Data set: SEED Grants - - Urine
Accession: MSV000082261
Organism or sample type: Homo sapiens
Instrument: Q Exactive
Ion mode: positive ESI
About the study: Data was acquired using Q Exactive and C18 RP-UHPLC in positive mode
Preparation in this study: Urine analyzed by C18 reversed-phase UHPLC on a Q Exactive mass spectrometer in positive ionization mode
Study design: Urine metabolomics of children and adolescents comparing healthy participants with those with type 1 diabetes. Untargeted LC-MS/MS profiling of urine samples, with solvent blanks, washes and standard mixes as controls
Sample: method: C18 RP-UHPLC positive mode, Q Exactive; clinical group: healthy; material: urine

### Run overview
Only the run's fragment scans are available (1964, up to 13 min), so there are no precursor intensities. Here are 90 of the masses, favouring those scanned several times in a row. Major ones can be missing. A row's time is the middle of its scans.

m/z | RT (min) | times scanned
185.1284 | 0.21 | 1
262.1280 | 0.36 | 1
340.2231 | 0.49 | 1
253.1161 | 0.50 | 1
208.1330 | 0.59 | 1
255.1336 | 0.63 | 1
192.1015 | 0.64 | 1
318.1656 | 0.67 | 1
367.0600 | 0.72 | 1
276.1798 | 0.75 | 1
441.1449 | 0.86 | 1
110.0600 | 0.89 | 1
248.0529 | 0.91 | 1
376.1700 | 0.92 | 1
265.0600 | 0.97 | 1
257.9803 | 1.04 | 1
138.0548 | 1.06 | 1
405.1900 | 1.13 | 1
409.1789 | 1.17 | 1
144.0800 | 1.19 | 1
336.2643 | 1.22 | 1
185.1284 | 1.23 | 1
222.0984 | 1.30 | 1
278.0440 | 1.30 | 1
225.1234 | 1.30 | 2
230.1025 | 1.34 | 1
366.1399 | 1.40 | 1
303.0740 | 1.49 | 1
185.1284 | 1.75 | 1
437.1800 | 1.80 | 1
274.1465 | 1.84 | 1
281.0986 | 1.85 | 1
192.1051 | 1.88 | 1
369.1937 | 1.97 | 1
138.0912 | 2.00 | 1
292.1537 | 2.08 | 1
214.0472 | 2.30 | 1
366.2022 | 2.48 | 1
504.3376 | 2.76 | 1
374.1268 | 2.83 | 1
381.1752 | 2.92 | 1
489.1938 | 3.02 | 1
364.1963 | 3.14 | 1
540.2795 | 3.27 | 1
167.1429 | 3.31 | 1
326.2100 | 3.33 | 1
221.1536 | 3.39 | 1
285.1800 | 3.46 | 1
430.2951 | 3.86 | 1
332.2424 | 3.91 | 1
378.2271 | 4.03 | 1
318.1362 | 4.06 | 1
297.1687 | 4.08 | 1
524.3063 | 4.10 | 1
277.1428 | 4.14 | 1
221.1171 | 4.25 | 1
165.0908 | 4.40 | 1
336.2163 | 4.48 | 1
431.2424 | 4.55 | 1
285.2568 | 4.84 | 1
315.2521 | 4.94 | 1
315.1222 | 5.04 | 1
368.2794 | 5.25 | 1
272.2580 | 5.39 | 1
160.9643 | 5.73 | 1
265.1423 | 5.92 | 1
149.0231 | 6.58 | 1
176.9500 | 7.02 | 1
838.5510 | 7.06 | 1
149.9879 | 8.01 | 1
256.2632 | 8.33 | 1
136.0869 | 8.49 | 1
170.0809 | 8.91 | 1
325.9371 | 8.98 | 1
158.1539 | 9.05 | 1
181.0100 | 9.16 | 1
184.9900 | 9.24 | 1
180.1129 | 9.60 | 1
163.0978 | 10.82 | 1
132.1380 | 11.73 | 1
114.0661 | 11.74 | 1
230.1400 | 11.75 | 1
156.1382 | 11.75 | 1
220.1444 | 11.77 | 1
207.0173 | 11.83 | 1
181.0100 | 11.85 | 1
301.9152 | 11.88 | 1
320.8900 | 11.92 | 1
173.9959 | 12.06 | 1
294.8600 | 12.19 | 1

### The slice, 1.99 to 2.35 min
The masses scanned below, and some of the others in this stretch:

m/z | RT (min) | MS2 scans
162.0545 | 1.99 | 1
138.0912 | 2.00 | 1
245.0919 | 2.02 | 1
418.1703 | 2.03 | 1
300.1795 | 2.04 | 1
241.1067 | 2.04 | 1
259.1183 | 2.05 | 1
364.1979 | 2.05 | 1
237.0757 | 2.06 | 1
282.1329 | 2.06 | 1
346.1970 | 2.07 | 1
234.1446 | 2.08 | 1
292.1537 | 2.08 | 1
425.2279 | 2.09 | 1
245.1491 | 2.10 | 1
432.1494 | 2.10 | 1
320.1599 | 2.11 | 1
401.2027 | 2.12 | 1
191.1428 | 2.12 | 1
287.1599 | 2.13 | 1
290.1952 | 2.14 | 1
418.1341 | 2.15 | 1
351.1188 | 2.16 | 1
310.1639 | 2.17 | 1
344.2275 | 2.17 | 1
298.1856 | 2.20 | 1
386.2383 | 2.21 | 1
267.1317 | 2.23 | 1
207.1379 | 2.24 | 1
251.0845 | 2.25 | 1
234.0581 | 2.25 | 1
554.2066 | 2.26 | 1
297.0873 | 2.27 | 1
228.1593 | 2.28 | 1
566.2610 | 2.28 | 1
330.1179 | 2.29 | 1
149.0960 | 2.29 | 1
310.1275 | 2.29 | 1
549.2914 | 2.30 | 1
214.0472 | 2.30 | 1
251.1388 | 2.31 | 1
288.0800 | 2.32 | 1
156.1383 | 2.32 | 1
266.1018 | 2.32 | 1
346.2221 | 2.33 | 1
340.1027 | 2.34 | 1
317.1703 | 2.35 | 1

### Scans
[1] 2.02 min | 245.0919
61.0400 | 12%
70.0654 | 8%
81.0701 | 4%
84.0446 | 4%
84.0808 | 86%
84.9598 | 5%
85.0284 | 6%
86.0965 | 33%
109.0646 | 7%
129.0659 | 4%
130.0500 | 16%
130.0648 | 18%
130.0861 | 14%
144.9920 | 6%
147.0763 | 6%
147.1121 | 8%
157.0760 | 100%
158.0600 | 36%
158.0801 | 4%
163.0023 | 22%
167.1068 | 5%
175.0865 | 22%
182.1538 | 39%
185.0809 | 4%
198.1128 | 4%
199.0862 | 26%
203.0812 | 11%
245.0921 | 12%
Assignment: Composition C13H13N2O3+; not identified further. Estimated probability 0.93.
Assigned peaks:
- 70.0654 C4H8N+
- 84.0446 C4H6NO+
- 85.0284 C4H5O2+
- 109.0646 C7H9O+
- 129.0659 C5H9N2O2+
- 130.0500 C5H8NO3+
- 130.0648 C9H8N+
- 157.0760 C10H9N2+
- 158.0600 C10H8NO+
- 175.0865 C10H11N2O+
- 199.0862 C12H11N2O+
- 203.0812 C11H11N2O2+
- 245.0921 precursor

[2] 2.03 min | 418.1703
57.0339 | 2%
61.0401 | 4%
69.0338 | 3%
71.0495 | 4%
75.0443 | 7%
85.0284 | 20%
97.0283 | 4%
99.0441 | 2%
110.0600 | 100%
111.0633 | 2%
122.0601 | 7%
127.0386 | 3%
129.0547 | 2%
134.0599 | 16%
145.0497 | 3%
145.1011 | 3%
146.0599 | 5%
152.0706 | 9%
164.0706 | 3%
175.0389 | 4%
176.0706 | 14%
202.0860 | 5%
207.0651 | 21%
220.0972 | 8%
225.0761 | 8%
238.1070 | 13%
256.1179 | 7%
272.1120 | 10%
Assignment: Composition C18H28NO10+; not identified further. Estimated probability 0.90.
Assigned peaks:
- 75.0443 C3H7O2+
- 85.0284 C4H5O2+
- 97.0283 C5H5O2+
- 110.0600 C6H8NO+
- 122.0601 C7H8NO+
- 134.0599 C8H8NO+
- 146.0599 C9H8NO+
- 152.0706 C8H10NO2+
- 175.0389 C10H7O3+
- 176.0706 C10H10NO2+
- 202.0860 C12H12NO2+
- 207.0651 C11H11O4+
- 220.0972 C12H14NO3+
- 225.0761 C11H13O5+
- 238.1070 C12H16NO4+
- 256.1179 C12H18NO5+
- 272.1120 C12H18NO6+

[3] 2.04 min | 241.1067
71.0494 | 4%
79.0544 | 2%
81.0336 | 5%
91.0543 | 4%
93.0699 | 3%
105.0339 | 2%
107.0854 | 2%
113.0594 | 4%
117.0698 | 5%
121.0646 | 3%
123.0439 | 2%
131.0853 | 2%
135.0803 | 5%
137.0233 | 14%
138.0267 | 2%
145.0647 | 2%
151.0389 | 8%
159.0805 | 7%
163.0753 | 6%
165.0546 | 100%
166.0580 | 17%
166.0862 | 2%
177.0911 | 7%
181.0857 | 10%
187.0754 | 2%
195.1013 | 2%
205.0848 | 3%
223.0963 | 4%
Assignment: Composition C12H17O5+; not identified further. Estimated probability 1.00.
Assigned peaks:
- 81.0336 C5H5O+
- 91.0543 C7H7+
- 113.0594 C6H9O2+
- 117.0698 C9H9+
- 135.0803 C9H11O+
- 137.0233 C7H5O3+
- 151.0389 C8H7O3+
- 159.0805 C11H11O+
- 163.0753 C10H11O2+
- 165.0546 C9H9O3+
- 177.0911 C11H13O2+
- 181.0857 C10H13O3+

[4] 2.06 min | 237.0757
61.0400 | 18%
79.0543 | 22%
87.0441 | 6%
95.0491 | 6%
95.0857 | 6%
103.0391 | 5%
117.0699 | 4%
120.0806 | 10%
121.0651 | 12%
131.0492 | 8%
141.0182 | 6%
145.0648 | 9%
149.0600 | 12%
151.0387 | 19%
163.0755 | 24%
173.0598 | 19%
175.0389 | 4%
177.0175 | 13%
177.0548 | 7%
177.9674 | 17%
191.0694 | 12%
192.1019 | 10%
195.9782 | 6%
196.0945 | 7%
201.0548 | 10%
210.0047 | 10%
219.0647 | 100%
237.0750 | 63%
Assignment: Composition C12H13O5+; not identified further. Estimated probability 1.00.
Assigned peaks:
- 79.0543 C6H7+
- 87.0441 C4H7O2+
- 95.0491 C6H7O+
- 103.0391 C4H7O3+
- 121.0651 C8H9O+
- 131.0492 C9H7O+
- 141.0182 C6H5O4+
- 145.0648 C10H9O+
- 149.0600 C9H9O2+
- 151.0387 C8H7O3+
- 163.0755 C10H11O2+
- 173.0598 C11H9O2+
- 177.0175 C9H5O4+
- 177.0548 C10H9O3+
- 191.0694 C11H11O3+
- 201.0548 C12H9O3+
- 219.0647 C12H11O4+
- 237.0750 precursor

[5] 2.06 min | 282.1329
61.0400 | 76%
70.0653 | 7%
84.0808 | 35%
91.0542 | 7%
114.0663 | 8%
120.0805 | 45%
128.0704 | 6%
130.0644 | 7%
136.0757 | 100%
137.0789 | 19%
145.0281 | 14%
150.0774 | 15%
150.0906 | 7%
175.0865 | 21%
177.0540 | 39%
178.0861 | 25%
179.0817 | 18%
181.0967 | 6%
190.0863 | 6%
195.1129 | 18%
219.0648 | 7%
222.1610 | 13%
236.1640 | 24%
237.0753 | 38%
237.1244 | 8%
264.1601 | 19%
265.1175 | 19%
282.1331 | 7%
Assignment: Best ion formula, uncertain: C14H20NO5+. Estimated probability 0.68.
Assigned peaks:
- 70.0653 C4H8N+
- 84.0808 C5H10N+
- 91.0542 C7H7+
- 120.0805 C8H10N+
- 128.0704 C6H10NO2+
- 130.0644 C9H8N+
- 136.0757 C8H10NO+
- 145.0281 C9H5O2+
- 150.0906 C9H12NO+
- 177.0540 C10H9O3+
- 178.0861 C10H12NO2+
- 190.0863 C11H12NO2+
- 219.0648 C12H11O4+
- 237.0753 C12H13O5+
- 282.1331 precursor
Candidates for C14H19NO5 [M+H]+, with the chance of each:
- Sanfetrinem, COC1CCCC2C1=C(C(=O)O)N1C(=O)C(C(C)O)C21: 25%
- CC(C)(C)OC(=O)NC(Cc1ccc(O)cc1)C(=O)O: 12%
- other: 63%

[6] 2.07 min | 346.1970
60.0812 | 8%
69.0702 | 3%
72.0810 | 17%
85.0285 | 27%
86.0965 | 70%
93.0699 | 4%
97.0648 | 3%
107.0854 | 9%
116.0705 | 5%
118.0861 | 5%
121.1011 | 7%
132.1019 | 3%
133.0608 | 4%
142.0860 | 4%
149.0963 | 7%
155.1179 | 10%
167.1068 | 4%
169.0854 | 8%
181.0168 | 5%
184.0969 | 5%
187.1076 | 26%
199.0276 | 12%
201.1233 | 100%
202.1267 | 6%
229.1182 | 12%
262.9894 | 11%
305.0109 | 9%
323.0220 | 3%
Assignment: Likely formula C15H27N3O6 ([M+H]+, ion C15H28N3O6+). Estimated probability 0.99.
Assigned peaks:
- 60.0812 C3H10N+
- 72.0810 C4H10N+
- 85.0285 C4H5O2+
- 86.0965 C5H12N+
- 107.0854 C8H11+
- 116.0705 C5H10NO2+
- 118.0861 C5H12NO2+
- 121.1011 C9H13+
- 142.0860 C7H12NO2+
- 149.0963 C10H13O+
- 155.1179 C8H15N2O+
- 167.1068 C10H15O2+
- 169.0854 C9H13O3+
- 184.0969 C9H14NO3+
- 187.1076 C8H15N2O3+
- 201.1233 C9H17N2O3+
- 229.1182 C10H17N2O4+

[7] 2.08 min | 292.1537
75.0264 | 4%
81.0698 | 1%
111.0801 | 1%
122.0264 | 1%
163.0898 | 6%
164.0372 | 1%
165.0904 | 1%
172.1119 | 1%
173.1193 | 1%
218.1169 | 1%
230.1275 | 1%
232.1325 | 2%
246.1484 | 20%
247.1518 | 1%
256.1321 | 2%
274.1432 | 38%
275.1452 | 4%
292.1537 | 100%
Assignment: Likely formula C16H21NO4 ([M+H]+, ion C16H22NO4+). Estimated probability 0.83.
Assigned peaks:
- 232.1325 C14H18NO2+
- 246.1484 C15H20NO2+
- 256.1321 C16H18NO2+
- 274.1432 C16H20NO3+
- 292.1537 precursor
Candidates for C16H21NO4 [M+H]+, with the chance of each:
- O=C1CC2CC3C(=O)C4(O)N5CCCC13C4(C2)C(O)CC5: 21%
- O=C1C=C2C(O)(CCCN3CCC4=CCC(O)CC423)CO1: 4%
- other: 75%

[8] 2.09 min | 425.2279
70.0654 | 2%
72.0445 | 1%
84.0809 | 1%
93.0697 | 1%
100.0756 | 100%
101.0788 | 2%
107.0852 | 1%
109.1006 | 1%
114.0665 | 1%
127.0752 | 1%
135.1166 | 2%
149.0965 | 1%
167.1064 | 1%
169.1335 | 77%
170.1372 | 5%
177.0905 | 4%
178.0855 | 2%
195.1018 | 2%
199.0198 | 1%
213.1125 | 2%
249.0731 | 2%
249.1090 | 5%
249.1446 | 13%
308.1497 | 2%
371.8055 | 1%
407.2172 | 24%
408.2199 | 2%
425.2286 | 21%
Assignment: Level 4: C21H32N2O7 | [M+H]+.
Assigned peaks:
- 100.0756 C5H10NO+
- 169.1335 C9H17N2O+
- 177.0905 C11H13O2+
- 249.1090 C9H17N2O6+
- 249.1446 C10H21N2O5+
- 407.2172 C21H31N2O6+
- 425.2286 precursor

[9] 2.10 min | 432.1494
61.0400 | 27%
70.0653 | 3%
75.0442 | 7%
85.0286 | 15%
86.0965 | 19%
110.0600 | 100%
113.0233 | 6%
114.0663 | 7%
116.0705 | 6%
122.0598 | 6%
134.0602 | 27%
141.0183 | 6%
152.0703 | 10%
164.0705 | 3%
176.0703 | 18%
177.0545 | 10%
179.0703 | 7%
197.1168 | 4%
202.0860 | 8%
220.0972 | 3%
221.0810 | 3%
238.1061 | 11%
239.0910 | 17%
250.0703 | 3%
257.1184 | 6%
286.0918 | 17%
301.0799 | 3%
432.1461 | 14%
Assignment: Best ion formula, uncertain: C18H26NO11+. Estimated probability 0.82.
Assigned peaks:
- 75.0442 C3H7O2+
- 85.0286 C4H5O2+
- 86.0965 C5H12N+
- 110.0600 C6H8NO+
- 113.0233 C5H5O3+
- 116.0705 C5H10NO2+
- 122.0598 C7H8NO+
- 134.0602 C8H8NO+
- 141.0183 C6H5O4+
- 152.0703 C8H10NO2+
- 176.0703 C10H10NO2+
- 177.0545 C10H9O3+
- 179.0703 C10H11O3+
- 202.0860 C12H12NO2+
- 239.0910 C12H15O5+
- 286.0918 C12H16NO7+
- 432.1461 precursor

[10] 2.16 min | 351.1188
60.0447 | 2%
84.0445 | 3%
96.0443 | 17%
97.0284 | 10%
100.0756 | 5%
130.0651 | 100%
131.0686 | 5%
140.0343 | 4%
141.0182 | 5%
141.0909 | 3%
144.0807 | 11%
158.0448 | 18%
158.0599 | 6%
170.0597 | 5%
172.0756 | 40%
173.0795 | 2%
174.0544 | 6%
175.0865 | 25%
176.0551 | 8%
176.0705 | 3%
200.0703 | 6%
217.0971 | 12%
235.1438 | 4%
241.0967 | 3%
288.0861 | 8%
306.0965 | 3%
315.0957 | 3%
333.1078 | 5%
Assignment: Likely formula C16H18N2O7 ([M+H]+, ion C16H19N2O7+). Estimated probability 0.98.
Assigned peaks:
- 96.0443 C5H6NO+
- 97.0284 C5H5O2+
- 100.0756 C5H10NO+
- 130.0651 C9H8N+
- 140.0343 C6H6NO3+
- 141.0182 C6H5O4+
- 144.0807 C10H10N+
- 158.0448 C6H8NO4+
- 158.0599 C10H8NO+
- 170.0597 C11H8NO+
- 172.0756 C11H10NO+
- 174.0544 C10H8NO2+
- 175.0865 C10H11N2O+
- 176.0551 C6H10NO5+
- 200.0703 C12H10NO2+
- 217.0971 C12H13N2O2+
- 235.1438 C13H19N2O2+
- 288.0861 C15H14NO5+
- 333.1078 C16H17N2O6+

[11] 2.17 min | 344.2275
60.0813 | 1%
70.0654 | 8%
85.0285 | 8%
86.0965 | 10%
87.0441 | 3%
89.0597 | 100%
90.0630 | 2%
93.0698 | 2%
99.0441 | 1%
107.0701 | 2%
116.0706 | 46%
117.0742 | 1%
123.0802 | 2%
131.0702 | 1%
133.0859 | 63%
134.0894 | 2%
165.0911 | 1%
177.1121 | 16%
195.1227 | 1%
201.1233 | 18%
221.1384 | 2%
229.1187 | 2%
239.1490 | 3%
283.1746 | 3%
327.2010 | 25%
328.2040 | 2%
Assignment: Composition C14H34NO8+; not identified further. Estimated probability 1.00.
Assigned peaks:
- 85.0285 C4H5O2+
- 89.0597 C4H9O2+
- 133.0859 C6H13O3+
- 177.1121 C8H17O4+
- 327.2010 C14H31O8+

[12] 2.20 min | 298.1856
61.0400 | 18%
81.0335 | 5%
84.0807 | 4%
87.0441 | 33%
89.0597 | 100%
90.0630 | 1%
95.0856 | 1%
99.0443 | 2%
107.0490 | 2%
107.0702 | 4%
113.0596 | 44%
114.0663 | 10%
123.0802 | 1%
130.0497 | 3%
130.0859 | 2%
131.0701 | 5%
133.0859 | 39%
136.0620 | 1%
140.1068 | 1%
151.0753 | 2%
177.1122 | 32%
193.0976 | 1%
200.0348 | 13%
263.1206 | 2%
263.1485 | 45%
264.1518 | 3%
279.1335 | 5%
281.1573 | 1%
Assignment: Likely formula C12H24O7 ([M+NH4]+, ion C12H28NO7+). Estimated probability 0.98.
Assigned peaks:
- 81.0335 C5H5O+
- 87.0441 C4H7O2+
- 89.0597 C4H9O2+
- 113.0596 C6H9O2+
- 131.0701 C6H11O3+
- 133.0859 C6H13O3+
- 177.1122 C8H17O4+
- 263.1485 C12H23O6+
Candidates for C12H24O7 [M+NH4]+, with the chance of each:
- O=CCOCCOCCOCCOCCOCCO: 15%
- 1,4,7,10,13,16-hexaoxacyclooctadecan-2-ol, OC1COCCOCCOCCOCCOCCO1: 8%
- 1,4,7,10,13-pentaoxacycloheptadecane-15,16-diol, OC1COCCOCCOCCOCCOCC1O: 7%
- O=C(CCCO)OCCOCCOCCOCCO (in silico): 6%
- other: 64%

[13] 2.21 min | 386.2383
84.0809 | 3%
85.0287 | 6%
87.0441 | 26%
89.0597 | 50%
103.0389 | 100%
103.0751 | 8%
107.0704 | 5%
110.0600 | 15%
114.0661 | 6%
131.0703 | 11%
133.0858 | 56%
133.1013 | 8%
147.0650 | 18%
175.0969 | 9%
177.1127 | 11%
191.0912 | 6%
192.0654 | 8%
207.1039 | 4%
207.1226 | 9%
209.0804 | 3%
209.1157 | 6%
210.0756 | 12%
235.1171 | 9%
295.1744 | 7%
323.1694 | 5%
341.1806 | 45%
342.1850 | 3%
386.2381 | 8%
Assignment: Likely formula C16H32O9 ([M+NH4]+, ion C16H36NO9+). Estimated probability 0.94.
Assigned peaks:
- 85.0287 C4H5O2+
- 87.0441 C4H7O2+
- 89.0597 C4H9O2+
- 103.0389 C4H7O3+
- 103.0751 C5H11O2+
- 107.0704 C4H11O3+
- 131.0703 C6H11O3+
- 133.0858 C6H13O3+
- 133.1013 C10H13+
- 147.0650 C6H11O4+
- 175.0969 C8H15O4+
- 177.1127 C8H17O4+
- 191.0912 C8H15O5+
- 192.0654 C10H10NO3+
- 207.1226 C9H19O5+
- 210.0756 C10H12NO4+
- 295.1744 C13H27O7+
- 323.1694 C14H27O8+
- 341.1806 C14H29O9+
- 386.2381 precursor
Candidates for C16H32O9 [M+NH4]+, with the chance of each:
- CCOC(=O)COCCOCCOCCOCCOCCOCCO: 14%
- other: 86%

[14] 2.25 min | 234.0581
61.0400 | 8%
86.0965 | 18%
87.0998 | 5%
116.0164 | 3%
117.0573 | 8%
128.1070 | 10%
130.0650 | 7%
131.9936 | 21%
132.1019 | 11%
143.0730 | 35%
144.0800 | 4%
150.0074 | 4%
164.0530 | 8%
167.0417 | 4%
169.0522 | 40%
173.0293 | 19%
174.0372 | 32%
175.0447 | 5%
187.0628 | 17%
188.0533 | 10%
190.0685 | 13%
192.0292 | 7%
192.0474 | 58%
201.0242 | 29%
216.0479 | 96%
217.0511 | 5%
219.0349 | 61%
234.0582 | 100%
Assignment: Likely formula C12H11NO2S ([M+H]+, ion C12H12NO2S+). Estimated probability 0.90.
Assigned peaks:
- 130.0650 C9H8N+
- 143.0730 C10H9N+•
- 164.0530 C9H10NS+
- 169.0522 C11H7NO+•
- 173.0293 C10H7NS+•
- 174.0372 C10H8NS+
- 187.0628 C11H9NO2+•
- 188.0533 C11H10NS+
- 190.0685 C11H12NS+
- 192.0474 C10H10NOS+
- 201.0242 C11H7NOS+•
- 216.0479 C12H10NOS+
- 219.0349 C11H9NO2S+•
- 234.0582 precursor

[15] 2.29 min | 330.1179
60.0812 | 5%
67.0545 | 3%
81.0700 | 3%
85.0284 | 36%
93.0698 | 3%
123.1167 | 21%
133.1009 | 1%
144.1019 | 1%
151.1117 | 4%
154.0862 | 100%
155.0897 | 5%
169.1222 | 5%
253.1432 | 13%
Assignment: Composition C14H20NO8+; not identified further. Estimated probability 0.99.
Assigned peaks:
- 60.0812 C3H10N+
- 85.0284 C4H5O2+
- 123.1167 C9H15+
- 154.0862 C8H12NO2+
- 169.1222 C10H17O2+

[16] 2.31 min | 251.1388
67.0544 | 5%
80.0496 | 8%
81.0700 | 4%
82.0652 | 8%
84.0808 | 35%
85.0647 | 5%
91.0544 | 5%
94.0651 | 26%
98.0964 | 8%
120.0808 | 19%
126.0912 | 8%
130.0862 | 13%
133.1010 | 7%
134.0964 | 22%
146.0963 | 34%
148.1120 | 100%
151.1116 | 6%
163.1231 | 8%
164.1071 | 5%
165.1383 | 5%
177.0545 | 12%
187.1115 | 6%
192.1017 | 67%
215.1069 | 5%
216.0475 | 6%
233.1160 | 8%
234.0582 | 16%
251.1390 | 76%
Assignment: Composition C13H19N2O3+; not identified further. Estimated probability 0.96.
Assigned peaks:
- 67.0544 C5H7+
- 80.0496 C5H6N+
- 81.0700 C6H9+
- 82.0652 C5H8N+
- 84.0808 C5H10N+
- 85.0647 C5H9O+
- 91.0544 C7H7+
- 94.0651 C6H8N+
- 98.0964 C6H12N+
- 120.0808 C8H10N+
- 126.0912 C7H12NO+
- 130.0862 C6H12NO2+
- 133.1010 C10H13+
- 134.0964 C9H12N+
- 146.0963 C10H12N+
- 148.1120 C10H14N+
- 151.1116 C10H15O+
- 163.1231 C10H15N2+
- 164.1071 C10H14NO+
- 165.1383 C10H17N2+
- 177.0545 C10H9O3+
- 192.1017 C11H14NO2+
- 251.1390 precursor

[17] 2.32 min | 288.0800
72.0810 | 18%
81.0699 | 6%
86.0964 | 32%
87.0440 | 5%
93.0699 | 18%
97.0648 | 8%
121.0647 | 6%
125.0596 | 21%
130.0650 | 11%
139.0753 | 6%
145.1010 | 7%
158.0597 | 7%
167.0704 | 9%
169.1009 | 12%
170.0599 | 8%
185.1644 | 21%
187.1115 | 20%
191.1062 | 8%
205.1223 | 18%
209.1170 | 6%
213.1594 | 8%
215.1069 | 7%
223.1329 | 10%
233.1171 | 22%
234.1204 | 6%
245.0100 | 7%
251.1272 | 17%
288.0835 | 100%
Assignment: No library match. No confident formula. Fragments with one fitting formula: 169.1009 C13H13+, 145.1010 C11H13+, 130.0650 C9H8N+, 121.0647 C8H9O+, 97.0648 C6H9O+, 93.0699 C7H9+, 87.0440 C4H7O2+, 86.0964 C5H12N+, 81.0699 C6H9+, 72.0810 C4H10N+. Commonly read as 130.0650 (indole methylene), 86.0964 (leucine or isoleucine immonium), though other structures fit.

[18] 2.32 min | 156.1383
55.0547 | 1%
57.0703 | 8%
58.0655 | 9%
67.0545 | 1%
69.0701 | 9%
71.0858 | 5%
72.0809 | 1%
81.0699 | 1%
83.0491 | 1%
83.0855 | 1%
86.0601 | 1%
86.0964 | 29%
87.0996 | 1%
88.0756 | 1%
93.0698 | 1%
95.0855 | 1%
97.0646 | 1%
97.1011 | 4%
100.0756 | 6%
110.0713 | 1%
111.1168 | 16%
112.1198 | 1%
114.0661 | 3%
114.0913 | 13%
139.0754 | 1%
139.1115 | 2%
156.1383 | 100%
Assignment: Composition C9H18NO+; not identified further. Estimated probability 1.00.
Assigned peaks:
- 57.0703 C4H9+
- 58.0655 C3H8N+
- 69.0701 C5H9+
- 71.0858 C5H11+
- 83.0855 C6H11+
- 86.0964 C5H12N+
- 97.1011 C7H13+
- 100.0756 C5H10NO+
- 111.1168 C8H15+
- 114.0913 C6H12NO+
- 139.1115 C9H15O+
- 156.1383 precursor

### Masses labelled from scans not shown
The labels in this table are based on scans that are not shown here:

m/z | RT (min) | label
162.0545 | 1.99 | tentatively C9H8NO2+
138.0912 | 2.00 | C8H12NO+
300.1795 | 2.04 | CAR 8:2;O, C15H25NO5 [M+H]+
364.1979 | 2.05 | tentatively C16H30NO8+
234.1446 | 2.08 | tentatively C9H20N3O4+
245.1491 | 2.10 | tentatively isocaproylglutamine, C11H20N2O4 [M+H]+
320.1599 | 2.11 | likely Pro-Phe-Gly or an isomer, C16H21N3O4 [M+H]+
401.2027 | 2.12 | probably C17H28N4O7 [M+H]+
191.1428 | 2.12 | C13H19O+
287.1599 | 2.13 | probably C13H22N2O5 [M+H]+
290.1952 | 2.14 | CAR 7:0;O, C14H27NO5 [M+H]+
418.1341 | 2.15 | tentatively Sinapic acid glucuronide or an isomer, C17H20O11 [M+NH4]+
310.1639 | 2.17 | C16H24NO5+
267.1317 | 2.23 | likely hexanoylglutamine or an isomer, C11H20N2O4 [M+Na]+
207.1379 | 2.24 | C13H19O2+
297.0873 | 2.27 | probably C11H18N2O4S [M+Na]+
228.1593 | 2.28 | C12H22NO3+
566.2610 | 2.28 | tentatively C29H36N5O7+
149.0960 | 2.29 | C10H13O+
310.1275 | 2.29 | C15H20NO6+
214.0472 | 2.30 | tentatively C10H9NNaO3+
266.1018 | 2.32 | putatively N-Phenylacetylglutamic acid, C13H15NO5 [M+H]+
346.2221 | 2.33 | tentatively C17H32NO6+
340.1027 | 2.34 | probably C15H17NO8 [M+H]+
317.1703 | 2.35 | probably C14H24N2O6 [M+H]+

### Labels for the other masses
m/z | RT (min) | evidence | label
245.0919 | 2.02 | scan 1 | C13H13N2O3+
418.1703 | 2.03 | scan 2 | C18H28NO10+
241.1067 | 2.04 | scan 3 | C12H17O5+
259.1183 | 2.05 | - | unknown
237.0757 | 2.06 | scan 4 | C12H13O5+
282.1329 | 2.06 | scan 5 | tentatively C14H20NO5+
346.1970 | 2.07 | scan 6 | probably C15H27N3O6 [M+H]+
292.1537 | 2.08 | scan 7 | probably C16H21NO4 [M+H]+
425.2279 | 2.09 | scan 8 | probably C21H32N2O7 [M+H]+
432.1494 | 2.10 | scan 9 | tentatively C18H26NO11+
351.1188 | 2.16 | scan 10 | probably C16H18N2O7 [M+H]+
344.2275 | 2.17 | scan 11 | C14H34NO8+
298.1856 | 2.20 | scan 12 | probably C12H24O7 [M+NH4]+
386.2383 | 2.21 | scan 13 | probably C16H32O9 [M+NH4]+
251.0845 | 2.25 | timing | probably [M+NH4]+ of the molecule that gives 234.0581 (C12H11NO2S)
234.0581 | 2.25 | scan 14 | probably C12H11NO2S [M+H]+
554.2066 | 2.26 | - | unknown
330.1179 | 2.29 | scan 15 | C14H20NO8+
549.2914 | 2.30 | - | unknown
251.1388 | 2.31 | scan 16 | C13H19N2O3+
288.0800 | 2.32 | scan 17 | unknown
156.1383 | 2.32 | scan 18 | C9H18NO+

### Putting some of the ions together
- At 2.25 min, 2 masses probably come from one molecule, C12H11NO2S: 234.0581 [M+H]+ and 251.0845 [M+NH4]+.